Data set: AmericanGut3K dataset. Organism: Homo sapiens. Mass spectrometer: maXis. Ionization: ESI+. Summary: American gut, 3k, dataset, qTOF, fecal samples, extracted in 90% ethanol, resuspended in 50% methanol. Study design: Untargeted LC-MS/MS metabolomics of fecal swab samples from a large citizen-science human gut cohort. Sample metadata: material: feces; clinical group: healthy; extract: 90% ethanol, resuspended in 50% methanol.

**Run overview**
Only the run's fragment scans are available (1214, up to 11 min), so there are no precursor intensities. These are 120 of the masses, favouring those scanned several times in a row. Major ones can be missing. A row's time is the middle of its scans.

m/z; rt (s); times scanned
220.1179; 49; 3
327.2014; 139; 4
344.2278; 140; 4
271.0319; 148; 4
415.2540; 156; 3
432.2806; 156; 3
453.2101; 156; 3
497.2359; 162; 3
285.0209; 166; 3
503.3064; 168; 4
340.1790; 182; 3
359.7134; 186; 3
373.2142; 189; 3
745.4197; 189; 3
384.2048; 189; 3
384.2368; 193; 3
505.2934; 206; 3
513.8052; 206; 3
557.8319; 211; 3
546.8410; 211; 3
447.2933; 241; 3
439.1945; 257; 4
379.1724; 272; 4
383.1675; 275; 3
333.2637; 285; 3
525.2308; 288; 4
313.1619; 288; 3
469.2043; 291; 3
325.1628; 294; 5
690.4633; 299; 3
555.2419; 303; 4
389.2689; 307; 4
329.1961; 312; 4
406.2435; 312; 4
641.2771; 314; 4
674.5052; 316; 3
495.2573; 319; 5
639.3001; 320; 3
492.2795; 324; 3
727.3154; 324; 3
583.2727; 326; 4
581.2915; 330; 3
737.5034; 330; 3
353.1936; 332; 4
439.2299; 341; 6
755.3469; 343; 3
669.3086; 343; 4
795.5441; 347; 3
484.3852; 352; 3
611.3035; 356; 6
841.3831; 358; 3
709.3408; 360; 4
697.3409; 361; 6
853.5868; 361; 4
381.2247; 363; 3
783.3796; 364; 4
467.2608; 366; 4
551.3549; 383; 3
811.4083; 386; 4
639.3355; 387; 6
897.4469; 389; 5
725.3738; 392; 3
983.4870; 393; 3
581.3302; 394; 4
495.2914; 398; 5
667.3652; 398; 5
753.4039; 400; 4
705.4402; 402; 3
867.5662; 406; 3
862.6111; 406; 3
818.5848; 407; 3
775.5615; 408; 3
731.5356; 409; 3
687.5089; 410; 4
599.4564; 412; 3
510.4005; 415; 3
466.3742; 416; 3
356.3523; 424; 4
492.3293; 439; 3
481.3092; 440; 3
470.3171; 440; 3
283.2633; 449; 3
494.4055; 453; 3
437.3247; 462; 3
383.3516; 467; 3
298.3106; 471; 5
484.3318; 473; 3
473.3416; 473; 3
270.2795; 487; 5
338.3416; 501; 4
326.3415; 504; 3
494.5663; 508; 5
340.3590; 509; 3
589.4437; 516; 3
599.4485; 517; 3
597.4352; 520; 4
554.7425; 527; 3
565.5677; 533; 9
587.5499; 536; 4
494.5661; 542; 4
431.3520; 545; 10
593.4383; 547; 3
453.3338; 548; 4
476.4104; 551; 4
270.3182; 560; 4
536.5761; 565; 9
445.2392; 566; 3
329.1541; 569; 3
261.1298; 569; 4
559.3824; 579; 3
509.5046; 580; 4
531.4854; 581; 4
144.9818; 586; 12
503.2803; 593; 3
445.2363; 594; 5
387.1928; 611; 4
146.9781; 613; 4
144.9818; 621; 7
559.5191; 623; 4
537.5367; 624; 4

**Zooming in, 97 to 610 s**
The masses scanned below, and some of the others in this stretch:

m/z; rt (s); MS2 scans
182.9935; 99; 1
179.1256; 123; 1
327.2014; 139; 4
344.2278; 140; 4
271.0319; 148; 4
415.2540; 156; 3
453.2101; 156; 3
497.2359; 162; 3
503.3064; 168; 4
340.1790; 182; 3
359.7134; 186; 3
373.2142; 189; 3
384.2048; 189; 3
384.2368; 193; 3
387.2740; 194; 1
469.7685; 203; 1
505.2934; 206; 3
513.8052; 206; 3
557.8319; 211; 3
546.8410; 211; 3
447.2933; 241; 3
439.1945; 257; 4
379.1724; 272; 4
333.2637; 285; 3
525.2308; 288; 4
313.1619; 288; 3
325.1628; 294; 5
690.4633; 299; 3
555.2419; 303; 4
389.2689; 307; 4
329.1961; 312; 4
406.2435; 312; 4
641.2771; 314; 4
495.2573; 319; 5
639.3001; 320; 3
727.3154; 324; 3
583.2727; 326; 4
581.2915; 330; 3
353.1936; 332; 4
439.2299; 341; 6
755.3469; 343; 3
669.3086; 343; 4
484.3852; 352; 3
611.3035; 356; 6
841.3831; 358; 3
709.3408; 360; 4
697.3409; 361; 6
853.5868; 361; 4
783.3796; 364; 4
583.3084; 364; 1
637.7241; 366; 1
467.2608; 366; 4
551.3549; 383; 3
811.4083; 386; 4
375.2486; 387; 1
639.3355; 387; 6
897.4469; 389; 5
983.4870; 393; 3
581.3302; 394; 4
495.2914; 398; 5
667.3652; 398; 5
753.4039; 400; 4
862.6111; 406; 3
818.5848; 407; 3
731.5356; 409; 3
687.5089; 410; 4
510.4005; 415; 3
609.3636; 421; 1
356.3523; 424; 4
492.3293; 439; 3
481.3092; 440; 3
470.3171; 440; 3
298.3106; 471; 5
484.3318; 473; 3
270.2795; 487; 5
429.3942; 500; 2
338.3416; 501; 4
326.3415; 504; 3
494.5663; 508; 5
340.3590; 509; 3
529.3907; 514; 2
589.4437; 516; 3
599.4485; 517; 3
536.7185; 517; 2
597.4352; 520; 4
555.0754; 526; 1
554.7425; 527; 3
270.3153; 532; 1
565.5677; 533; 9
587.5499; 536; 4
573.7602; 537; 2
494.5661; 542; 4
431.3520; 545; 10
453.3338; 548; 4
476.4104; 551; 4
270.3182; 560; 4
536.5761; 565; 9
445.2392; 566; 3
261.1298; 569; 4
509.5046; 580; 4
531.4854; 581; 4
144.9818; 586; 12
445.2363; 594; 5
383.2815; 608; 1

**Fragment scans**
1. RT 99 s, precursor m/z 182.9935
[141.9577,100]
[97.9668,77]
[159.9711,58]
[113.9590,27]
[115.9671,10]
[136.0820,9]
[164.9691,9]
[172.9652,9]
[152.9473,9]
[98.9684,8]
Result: Likely inorganic or metal-containing ion. Confidence 0.80.

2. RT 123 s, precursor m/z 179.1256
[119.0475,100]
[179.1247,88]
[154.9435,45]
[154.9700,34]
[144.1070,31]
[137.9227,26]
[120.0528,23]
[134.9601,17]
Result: Ion formula probably C11H16NO+. What was isolated is the M+1 isotope of that ion.

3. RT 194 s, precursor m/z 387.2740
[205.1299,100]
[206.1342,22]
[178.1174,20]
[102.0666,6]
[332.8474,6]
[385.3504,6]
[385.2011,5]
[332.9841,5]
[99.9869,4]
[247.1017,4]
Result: Ion formula probably C20H36N4NaO2+. This scan alone may not settle the call. Confidence 0.72.
Peaks:
- m/z 205.1299 C10H18N2NaO+
- m/z 102.0666 C3H8N3O+

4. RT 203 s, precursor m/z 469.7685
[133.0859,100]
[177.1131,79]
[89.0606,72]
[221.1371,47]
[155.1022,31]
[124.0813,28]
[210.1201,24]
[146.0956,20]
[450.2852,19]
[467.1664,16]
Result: Small ions: 146.0956 C10H12N+, 133.0859 C6H13O3+. Possible markers: 133.0859 (polyethylene glycol unit). No confident formula. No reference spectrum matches.

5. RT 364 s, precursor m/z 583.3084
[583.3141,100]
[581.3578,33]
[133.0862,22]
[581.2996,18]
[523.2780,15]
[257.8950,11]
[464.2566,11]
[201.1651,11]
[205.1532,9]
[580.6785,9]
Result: Small ions: 133.0862 C6H13O3+. Possible markers: 133.0862 (polyethylene glycol unit). No confident formula. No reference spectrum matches.

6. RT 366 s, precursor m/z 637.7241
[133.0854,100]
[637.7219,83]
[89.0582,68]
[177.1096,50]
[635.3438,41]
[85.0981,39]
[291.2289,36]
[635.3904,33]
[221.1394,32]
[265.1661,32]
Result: No confident formula. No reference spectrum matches.

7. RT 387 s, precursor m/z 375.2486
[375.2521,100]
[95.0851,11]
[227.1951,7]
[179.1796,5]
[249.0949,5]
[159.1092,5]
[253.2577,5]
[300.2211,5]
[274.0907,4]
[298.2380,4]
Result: Ion formula probably C21H36NaO4+. This scan alone may not settle the call.

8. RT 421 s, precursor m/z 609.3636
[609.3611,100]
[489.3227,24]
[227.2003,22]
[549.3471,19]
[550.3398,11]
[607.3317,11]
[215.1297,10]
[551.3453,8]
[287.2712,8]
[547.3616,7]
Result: No confident formula. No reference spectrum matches.

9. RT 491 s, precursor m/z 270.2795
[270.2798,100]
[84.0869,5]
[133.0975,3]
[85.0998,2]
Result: Ion formula probably C17H36NO+. This scan alone may not settle the call.

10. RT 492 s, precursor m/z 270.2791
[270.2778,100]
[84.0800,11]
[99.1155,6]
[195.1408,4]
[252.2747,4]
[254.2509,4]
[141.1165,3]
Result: Ion formula probably C17H36NO+.

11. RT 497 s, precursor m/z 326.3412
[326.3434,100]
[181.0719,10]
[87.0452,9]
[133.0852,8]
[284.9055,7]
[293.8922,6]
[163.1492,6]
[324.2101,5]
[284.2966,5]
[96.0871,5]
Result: Ion formula probably C21H44NO+. This scan alone may not settle the call.

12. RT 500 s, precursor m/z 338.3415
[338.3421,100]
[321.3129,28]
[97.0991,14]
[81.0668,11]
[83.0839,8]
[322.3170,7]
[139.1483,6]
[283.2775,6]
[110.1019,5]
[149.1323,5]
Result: Probably FA 22:1 amide, C22H43NO, as [M+H]+.

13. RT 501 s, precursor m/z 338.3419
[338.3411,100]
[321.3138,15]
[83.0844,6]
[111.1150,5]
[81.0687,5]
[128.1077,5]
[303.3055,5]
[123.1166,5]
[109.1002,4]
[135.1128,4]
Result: A weak lead: FA 22:1 amide, C22H43NO, [M+H]+. Confidence 0.53.
Peaks:
- m/z 338.3411 C22H44NO+ (precursor)
- m/z 321.3138 C22H41O+ loss of NH3
- m/z 303.3055 C22H39+ loss of H2O + NH3
- m/z 128.1077 C7H14NO+
- m/z 123.1166 C9H15+
- m/z 109.1002 C8H13+
- m/z 83.0844 C6H11+
- m/z 81.0687 C6H9+

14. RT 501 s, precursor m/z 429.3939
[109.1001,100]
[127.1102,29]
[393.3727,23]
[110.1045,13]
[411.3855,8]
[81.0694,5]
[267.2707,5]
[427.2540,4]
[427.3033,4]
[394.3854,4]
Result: Ion formula probably C26H53O4+. This scan alone may not settle the call. Confidence 0.81.
Peaks:
- m/z 393.3727 C26H49O2+ loss of 2 H2O
- m/z 109.1001 C8H13+
- m/z 81.0694 C6H9+

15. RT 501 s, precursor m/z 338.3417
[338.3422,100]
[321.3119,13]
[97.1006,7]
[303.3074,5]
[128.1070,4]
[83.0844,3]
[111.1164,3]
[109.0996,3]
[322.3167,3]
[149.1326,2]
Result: Ion formula C22H44NO+; adduct and structure open. Confidence 1.00. Likely class: Fatty Acyls.
Peaks:
- m/z 338.3422 C22H44NO+ (precursor)
- m/z 149.1326 C11H17+
- m/z 128.1070 C7H14NO+
- m/z 111.1164 C8H15+
- m/z 97.1006 C7H13+
- m/z 83.0844 C6H11+

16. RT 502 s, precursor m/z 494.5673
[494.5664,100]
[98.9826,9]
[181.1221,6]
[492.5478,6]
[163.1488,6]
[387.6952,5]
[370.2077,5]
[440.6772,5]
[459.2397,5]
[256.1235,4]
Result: Ion formula probably C34H72N+. This scan alone may not settle the call.

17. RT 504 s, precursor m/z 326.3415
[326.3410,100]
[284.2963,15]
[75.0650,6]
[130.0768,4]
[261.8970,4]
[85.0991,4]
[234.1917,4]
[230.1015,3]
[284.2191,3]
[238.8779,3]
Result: Ion formula probably C21H44NO+.

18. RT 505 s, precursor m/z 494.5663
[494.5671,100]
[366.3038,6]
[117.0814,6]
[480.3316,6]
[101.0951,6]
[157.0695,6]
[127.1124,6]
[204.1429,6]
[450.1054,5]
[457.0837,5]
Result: Ion formula probably C34H72N+. This scan alone may not settle the call.

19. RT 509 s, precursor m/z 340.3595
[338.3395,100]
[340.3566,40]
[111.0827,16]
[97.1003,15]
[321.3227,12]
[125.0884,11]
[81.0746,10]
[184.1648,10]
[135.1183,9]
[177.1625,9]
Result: Ion formula probably C22H46NO+. This scan alone may not settle the call.

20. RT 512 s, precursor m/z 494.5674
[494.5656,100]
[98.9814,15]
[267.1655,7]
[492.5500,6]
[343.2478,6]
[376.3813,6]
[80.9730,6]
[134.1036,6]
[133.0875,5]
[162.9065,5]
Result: Ion formula probably C34H72N+. This scan alone may not settle the call.

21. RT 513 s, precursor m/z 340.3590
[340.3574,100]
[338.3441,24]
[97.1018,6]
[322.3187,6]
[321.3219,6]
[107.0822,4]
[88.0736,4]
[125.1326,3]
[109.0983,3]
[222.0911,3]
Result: Ion formula C22H46NO+; adduct and structure open. This scan alone may not settle the call.

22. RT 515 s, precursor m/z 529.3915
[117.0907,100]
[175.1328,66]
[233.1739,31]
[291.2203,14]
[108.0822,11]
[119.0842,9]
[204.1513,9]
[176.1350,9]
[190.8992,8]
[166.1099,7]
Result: Ion formula probably C33H53O5+. This scan alone may not settle the call. Confidence 0.80.
Peaks:
- m/z 233.1739 C12H25O4+
- m/z 175.1328 C9H19O3+
- m/z 119.0842 C9H11+
- m/z 117.0907 C6H13O2+

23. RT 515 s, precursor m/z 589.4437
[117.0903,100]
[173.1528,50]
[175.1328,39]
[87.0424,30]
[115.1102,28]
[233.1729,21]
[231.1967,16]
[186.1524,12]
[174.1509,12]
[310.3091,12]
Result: Ion formula probably C36H61O6+. This scan alone may not settle the call. Confidence 0.75.
Peaks:
- m/z 233.1729 C12H25O4+
- m/z 175.1328 C9H19O3+
- m/z 173.1528 C10H21O2+
- m/z 117.0903 C6H13O2+

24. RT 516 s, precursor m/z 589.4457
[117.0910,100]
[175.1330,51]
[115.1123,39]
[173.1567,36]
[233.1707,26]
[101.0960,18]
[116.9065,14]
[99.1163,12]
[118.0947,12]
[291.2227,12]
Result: Ion formula probably C36H61O6+. This scan alone may not settle the call. Confidence 0.72.
Peaks:
- m/z 175.1330 C9H19O3+
- m/z 117.0910 C6H13O2+
- m/z 115.1123 C7H15O+
- m/z 101.0960 C6H13O+
- m/z 99.1163 C7H15+

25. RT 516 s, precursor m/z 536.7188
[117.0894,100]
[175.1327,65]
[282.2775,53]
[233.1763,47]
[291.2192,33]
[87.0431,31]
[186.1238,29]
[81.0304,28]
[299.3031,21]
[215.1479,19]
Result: Small ions: 87.0431 C4H7O2+. No confident formula. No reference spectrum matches.

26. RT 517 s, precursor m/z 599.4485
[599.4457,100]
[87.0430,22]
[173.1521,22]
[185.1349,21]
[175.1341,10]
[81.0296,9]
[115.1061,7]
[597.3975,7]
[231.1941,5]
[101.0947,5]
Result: Ion formula probably C32H64NaO8+. This scan alone may not settle the call.

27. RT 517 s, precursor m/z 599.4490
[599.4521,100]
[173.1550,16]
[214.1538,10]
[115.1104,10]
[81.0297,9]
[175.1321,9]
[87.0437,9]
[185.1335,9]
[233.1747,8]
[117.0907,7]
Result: Ion formula probably C32H64NaO8+. This scan alone may not settle the call.

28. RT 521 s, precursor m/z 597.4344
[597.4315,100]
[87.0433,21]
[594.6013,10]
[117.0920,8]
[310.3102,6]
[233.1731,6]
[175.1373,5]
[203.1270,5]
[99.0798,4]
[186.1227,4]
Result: Ion formula probably C32H62NaO8+. Another ion of the same compound would help confirm this.

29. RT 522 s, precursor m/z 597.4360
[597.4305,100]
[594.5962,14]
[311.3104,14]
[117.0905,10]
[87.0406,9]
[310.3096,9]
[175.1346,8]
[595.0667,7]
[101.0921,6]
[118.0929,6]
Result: Ion formula probably C32H62NaO8+. Another ion of the same compound would help confirm this.

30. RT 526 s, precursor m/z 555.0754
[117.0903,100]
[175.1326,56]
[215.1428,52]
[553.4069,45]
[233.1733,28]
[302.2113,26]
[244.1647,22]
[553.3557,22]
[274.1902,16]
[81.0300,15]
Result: No confident formula. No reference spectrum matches.

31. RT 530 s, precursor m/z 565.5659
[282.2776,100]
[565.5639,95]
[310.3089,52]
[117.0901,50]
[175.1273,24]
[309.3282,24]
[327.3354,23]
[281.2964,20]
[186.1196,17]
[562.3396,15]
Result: [M+H]+ of C36H72N2O2; probably N-[2-(hexadecanoylamino)ethyl]octadecanamide, CCCCCCCCCCCCCCCCCC(=O)NCCNC(=O)CCCCCCCCCCCCCCC or a near isomer. Confidence 0.72. Likely class: Fatty Acyls.
Peaks:
- m/z 565.5639 C36H73N2O2+ (precursor)
- m/z 327.3354 C20H43N2O+
- m/z 310.3089 C20H40NO+
- m/z 282.2776 C18H36NO+
- m/z 117.0901 C6H13O2+

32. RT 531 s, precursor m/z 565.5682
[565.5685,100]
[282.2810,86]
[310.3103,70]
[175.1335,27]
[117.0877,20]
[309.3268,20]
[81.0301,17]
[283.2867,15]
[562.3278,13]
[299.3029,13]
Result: Ion formula probably C36H73N2O2+. This scan alone may not settle the call.

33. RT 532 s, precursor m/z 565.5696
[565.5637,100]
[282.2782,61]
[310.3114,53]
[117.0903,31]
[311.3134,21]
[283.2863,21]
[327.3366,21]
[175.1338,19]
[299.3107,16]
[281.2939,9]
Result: [M+H]+ of C36H72N2O2; probably N-[2-(hexadecanoylamino)ethyl]octadecanamide, CCCCCCCCCCCCCCCCCC(=O)NCCNC(=O)CCCCCCCCCCCCCCC or a near isomer. Confidence 0.73. Likely class: Fatty Acyls. This scan alone may not settle the call.
Peaks:
- m/z 565.5637 C36H73N2O2+ (precursor)
- m/z 327.3366 C20H43N2O+
- m/z 310.3114 C20H40NO+
- m/z 282.2782 C18H36NO+
- m/z 281.2939 C18H37N2+
- m/z 117.0903 C6H13O2+

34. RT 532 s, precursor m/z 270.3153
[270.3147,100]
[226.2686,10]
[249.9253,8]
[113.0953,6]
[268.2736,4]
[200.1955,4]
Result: Ion formula probably C18H40N+.

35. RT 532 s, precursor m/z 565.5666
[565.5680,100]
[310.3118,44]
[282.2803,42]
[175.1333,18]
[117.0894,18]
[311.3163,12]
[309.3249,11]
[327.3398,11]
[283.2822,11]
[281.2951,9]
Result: [M+H]+ of C36H72N2O2; probably N-[2-(hexadecanoylamino)ethyl]octadecanamide, CCCCCCCCCCCCCCCCCC(=O)NCCNC(=O)CCCCCCCCCCCCCCC or a near isomer. Confidence 0.76. Likely class: Fatty Acyls.
Peaks:
- m/z 565.5680 C36H73N2O2+ (precursor)
- m/z 310.3118 C20H40NO+
- m/z 309.3249 C20H41N2+
- m/z 282.2803 C18H36NO+
- m/z 281.2951 C18H37N2+

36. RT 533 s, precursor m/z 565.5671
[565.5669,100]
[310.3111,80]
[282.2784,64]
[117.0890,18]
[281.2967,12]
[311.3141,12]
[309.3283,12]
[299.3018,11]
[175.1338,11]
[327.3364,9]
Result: [M+H]+ of C36H72N2O2; probably N-[2-(hexadecanoylamino)ethyl]octadecanamide, CCCCCCCCCCCCCCCCCC(=O)NCCNC(=O)CCCCCCCCCCCCCCC or a near isomer. Confidence 0.73. Likely class: Fatty Acyls. This scan alone may not settle the call.
Peaks:
- m/z 565.5669 C36H73N2O2+ (precursor)
- m/z 327.3364 C20H43N2O+
- m/z 310.3111 C20H40NO+
- m/z 282.2784 C18H36NO+

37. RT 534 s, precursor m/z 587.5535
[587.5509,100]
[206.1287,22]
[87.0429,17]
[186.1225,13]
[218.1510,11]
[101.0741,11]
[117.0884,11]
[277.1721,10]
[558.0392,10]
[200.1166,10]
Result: Appears at about the same time as scan 31, and the two masses fit one molecule, C36H72N2O2, as [M+H]+ there and [M+Na]+ here. Going by this scan only: Small ions: 87.0429 C4H7O2+. No confident formula. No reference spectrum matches.

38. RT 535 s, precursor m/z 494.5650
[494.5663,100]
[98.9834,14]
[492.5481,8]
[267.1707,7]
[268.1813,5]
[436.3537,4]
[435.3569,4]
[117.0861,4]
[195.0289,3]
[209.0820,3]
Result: Ion formula probably C34H72N+. This scan alone may not settle the call.

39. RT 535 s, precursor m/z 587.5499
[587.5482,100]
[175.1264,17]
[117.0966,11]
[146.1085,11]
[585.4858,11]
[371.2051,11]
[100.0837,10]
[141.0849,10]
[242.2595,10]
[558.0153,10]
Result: Elutes with scan 31, and the two masses fit one molecule, C36H72N2O2, as [M+H]+ there and [M+Na]+ here. That would make the ion C36H72N2NaO2+.

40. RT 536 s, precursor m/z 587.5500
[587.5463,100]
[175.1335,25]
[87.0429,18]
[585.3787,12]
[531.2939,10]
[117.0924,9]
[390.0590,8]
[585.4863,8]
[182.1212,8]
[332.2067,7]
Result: Appears at about the same time as scan 31, and the two masses fit one molecule, C36H72N2O2, as [M+H]+ there and [M+Na]+ here. That would make the ion C36H72N2NaO2+.

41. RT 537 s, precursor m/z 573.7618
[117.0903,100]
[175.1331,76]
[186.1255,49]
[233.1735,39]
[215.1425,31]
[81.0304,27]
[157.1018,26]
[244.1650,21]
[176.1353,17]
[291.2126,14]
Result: Small ions: 157.1018 C12H13+. No confident formula. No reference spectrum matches.

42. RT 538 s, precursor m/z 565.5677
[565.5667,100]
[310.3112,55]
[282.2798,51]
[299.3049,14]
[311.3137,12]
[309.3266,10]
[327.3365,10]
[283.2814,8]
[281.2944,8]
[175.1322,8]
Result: [M+H]+ of C36H72N2O2; probably N-[2-(hexadecanoylamino)ethyl]octadecanamide, CCCCCCCCCCCCCCCCCC(=O)NCCNC(=O)CCCCCCCCCCCCCCC or a near isomer. Confidence 0.72.
Peaks:
- m/z 565.5667 C36H73N2O2+ (precursor)
- m/z 327.3365 C20H43N2O+
- m/z 310.3112 C20H40NO+
- m/z 309.3266 C20H41N2+
- m/z 299.3049 C18H39N2O+
- m/z 282.2798 C18H36NO+
- m/z 281.2944 C18H37N2+

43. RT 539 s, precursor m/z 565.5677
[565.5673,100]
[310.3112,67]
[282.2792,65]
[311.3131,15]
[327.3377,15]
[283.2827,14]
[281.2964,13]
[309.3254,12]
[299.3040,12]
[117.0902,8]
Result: [M+H]+ of C36H72N2O2; probably N-[2-(hexadecanoylamino)ethyl]octadecanamide, CCCCCCCCCCCCCCCCCC(=O)NCCNC(=O)CCCCCCCCCCCCCCC or a near isomer. Confidence 0.73. Likely class: Fatty Acyls.
Peaks:
- m/z 565.5673 C36H73N2O2+ (precursor)
- m/z 327.3377 C20H43N2O+
- m/z 310.3112 C20H40NO+
- m/z 309.3254 C20H41N2+
- m/z 299.3040 C18H39N2O+
- m/z 282.2792 C18H36NO+
- m/z 281.2964 C18H37N2+
- m/z 117.0902 C6H13O2+

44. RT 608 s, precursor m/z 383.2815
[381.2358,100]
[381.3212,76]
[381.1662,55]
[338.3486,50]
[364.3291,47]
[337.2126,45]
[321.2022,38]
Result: Ion formula probably C22H39O5+. This scan alone may not settle the call.

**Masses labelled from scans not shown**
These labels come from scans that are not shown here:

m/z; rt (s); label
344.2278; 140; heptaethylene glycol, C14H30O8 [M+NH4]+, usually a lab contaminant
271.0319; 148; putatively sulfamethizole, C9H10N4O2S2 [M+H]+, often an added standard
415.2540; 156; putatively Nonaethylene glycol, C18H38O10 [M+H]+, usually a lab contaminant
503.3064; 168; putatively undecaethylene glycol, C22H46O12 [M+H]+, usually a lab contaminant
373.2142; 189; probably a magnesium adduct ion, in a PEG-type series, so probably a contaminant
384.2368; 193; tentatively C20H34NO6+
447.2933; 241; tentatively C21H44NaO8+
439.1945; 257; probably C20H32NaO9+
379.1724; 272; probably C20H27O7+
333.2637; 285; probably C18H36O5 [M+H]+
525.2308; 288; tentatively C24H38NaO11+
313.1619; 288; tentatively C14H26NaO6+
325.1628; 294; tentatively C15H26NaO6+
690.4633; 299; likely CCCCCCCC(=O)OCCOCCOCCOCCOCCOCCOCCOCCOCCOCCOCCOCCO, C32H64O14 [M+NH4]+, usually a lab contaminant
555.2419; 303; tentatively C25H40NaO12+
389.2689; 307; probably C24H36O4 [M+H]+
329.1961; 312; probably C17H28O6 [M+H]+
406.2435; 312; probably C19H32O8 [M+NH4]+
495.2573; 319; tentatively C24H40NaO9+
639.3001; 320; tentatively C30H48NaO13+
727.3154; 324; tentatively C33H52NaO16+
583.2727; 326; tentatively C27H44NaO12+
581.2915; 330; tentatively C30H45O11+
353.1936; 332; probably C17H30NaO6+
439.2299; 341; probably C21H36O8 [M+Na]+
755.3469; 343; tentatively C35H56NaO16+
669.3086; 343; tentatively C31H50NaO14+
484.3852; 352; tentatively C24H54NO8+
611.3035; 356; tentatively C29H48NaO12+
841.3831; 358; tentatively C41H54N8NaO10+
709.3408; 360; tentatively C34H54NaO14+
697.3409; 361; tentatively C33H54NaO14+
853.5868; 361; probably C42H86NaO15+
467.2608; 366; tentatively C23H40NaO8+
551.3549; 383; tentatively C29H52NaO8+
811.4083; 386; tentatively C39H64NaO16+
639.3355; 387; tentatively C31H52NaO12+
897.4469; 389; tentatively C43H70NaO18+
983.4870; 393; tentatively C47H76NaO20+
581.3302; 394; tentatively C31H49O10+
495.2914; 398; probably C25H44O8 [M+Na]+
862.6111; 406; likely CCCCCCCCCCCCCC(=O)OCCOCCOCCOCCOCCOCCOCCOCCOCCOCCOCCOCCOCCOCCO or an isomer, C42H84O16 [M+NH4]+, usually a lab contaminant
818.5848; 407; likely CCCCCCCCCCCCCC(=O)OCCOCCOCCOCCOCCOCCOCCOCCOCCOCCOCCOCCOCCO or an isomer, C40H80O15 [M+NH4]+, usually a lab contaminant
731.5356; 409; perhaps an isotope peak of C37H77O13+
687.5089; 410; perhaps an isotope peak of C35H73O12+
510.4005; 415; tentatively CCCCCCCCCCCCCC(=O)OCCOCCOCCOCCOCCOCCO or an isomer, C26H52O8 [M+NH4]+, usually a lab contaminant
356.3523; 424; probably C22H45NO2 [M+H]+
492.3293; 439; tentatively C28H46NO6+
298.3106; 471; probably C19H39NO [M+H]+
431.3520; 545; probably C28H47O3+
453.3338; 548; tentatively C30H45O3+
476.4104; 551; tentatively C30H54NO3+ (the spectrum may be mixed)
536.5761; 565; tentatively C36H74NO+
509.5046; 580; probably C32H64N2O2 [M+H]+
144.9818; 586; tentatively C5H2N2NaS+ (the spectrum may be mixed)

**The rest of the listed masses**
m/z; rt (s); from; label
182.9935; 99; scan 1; probably an inorganic or metal-containing ion
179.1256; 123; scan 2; perhaps an isotope peak of C11H16NO+
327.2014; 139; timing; probably [M+H]+ of the molecule that gives 344.2278 (heptaethylene glycol), usually a lab contaminant
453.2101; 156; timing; probably [M+K]+ of the molecule that gives 415.2540 (putatively Nonaethylene glycol), usually a lab contaminant
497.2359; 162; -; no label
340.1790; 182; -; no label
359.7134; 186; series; likely a PEG-type polymer or detergent, in a series with steps of C2H4O
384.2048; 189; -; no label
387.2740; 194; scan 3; tentatively C20H36N4NaO2+
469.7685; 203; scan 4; no label
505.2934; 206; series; likely a PEG-type polymer or detergent, in a series with steps of C2H4O
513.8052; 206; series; likely a PEG-type polymer or detergent, in a series with steps of C2H4O
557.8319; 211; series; likely a PEG-type polymer or detergent, in a series with steps of C2H4O
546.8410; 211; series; likely a PEG-type polymer or detergent, in a series with steps of C2H4O
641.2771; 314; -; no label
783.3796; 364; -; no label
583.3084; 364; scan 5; no label
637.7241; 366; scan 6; no label
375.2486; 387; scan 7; tentatively C21H36NaO4+
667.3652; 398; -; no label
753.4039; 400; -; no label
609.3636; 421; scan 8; no label
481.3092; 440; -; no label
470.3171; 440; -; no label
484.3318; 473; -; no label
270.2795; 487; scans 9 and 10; tentatively C17H36NO+
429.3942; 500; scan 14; tentatively C26H53O4+
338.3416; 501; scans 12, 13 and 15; likely FA 22:1 amide, C22H43NO [M+H]+, usually a lab contaminant
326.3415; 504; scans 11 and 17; tentatively C21H44NO+
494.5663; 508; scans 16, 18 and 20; tentatively C34H72N+
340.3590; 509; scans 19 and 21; tentatively C22H46NO+
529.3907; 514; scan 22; tentatively C33H53O5+
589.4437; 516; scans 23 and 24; tentatively C36H61O6+
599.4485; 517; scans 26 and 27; tentatively C32H64NaO8+
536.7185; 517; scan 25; no label
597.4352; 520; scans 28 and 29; tentatively C32H62NaO8+
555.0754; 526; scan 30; no label
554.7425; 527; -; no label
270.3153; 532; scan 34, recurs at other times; tentatively C18H40N+ (perhaps background, or a peak's tail)
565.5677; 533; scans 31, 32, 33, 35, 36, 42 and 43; likely N-[2-(hexadecanoylamino)ethyl]octadecanamide or an isomer, C36H72N2O2 [M+H]+, usually a lab contaminant
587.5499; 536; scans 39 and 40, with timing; probably [M+Na]+ of the molecule that gives 565.5677 (likely N-[2-(hexadecanoylamino)ethyl]octadecanamide or an isomer), usually a lab contaminant
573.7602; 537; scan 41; no label
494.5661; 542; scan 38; tentatively C34H72N+
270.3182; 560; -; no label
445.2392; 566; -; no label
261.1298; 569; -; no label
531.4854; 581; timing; probably [M+Na]+ of the molecule that gives 509.5046 (C32H64N2O2)
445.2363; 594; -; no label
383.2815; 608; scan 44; tentatively C22H39O5+

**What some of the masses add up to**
- At 140 s, 2 masses probably come from one molecule, heptaethylene glycol (C14H30O8), usually a lab contaminant: 344.2278 [M+NH4]+ and 327.2014 [M+H]+.
- At 156 s, 2 masses probably come from one molecule, putatively Nonaethylene glycol (C18H38O10), usually a lab contaminant: 415.2540 [M+H]+ and 453.2101 [M+K]+.
- At 533 s, 2 masses probably come from one molecule, likely N-[2-(hexadecanoylamino)ethyl]octadecanamide or an isomer (C36H72N2O2), usually a lab contaminant: 565.5677 [M+H]+ and 587.5499 [M+Na]+.
- At 580 s, 2 masses probably come from one molecule, C32H64N2O2: 509.5046 [M+H]+ and 531.4854 [M+Na]+.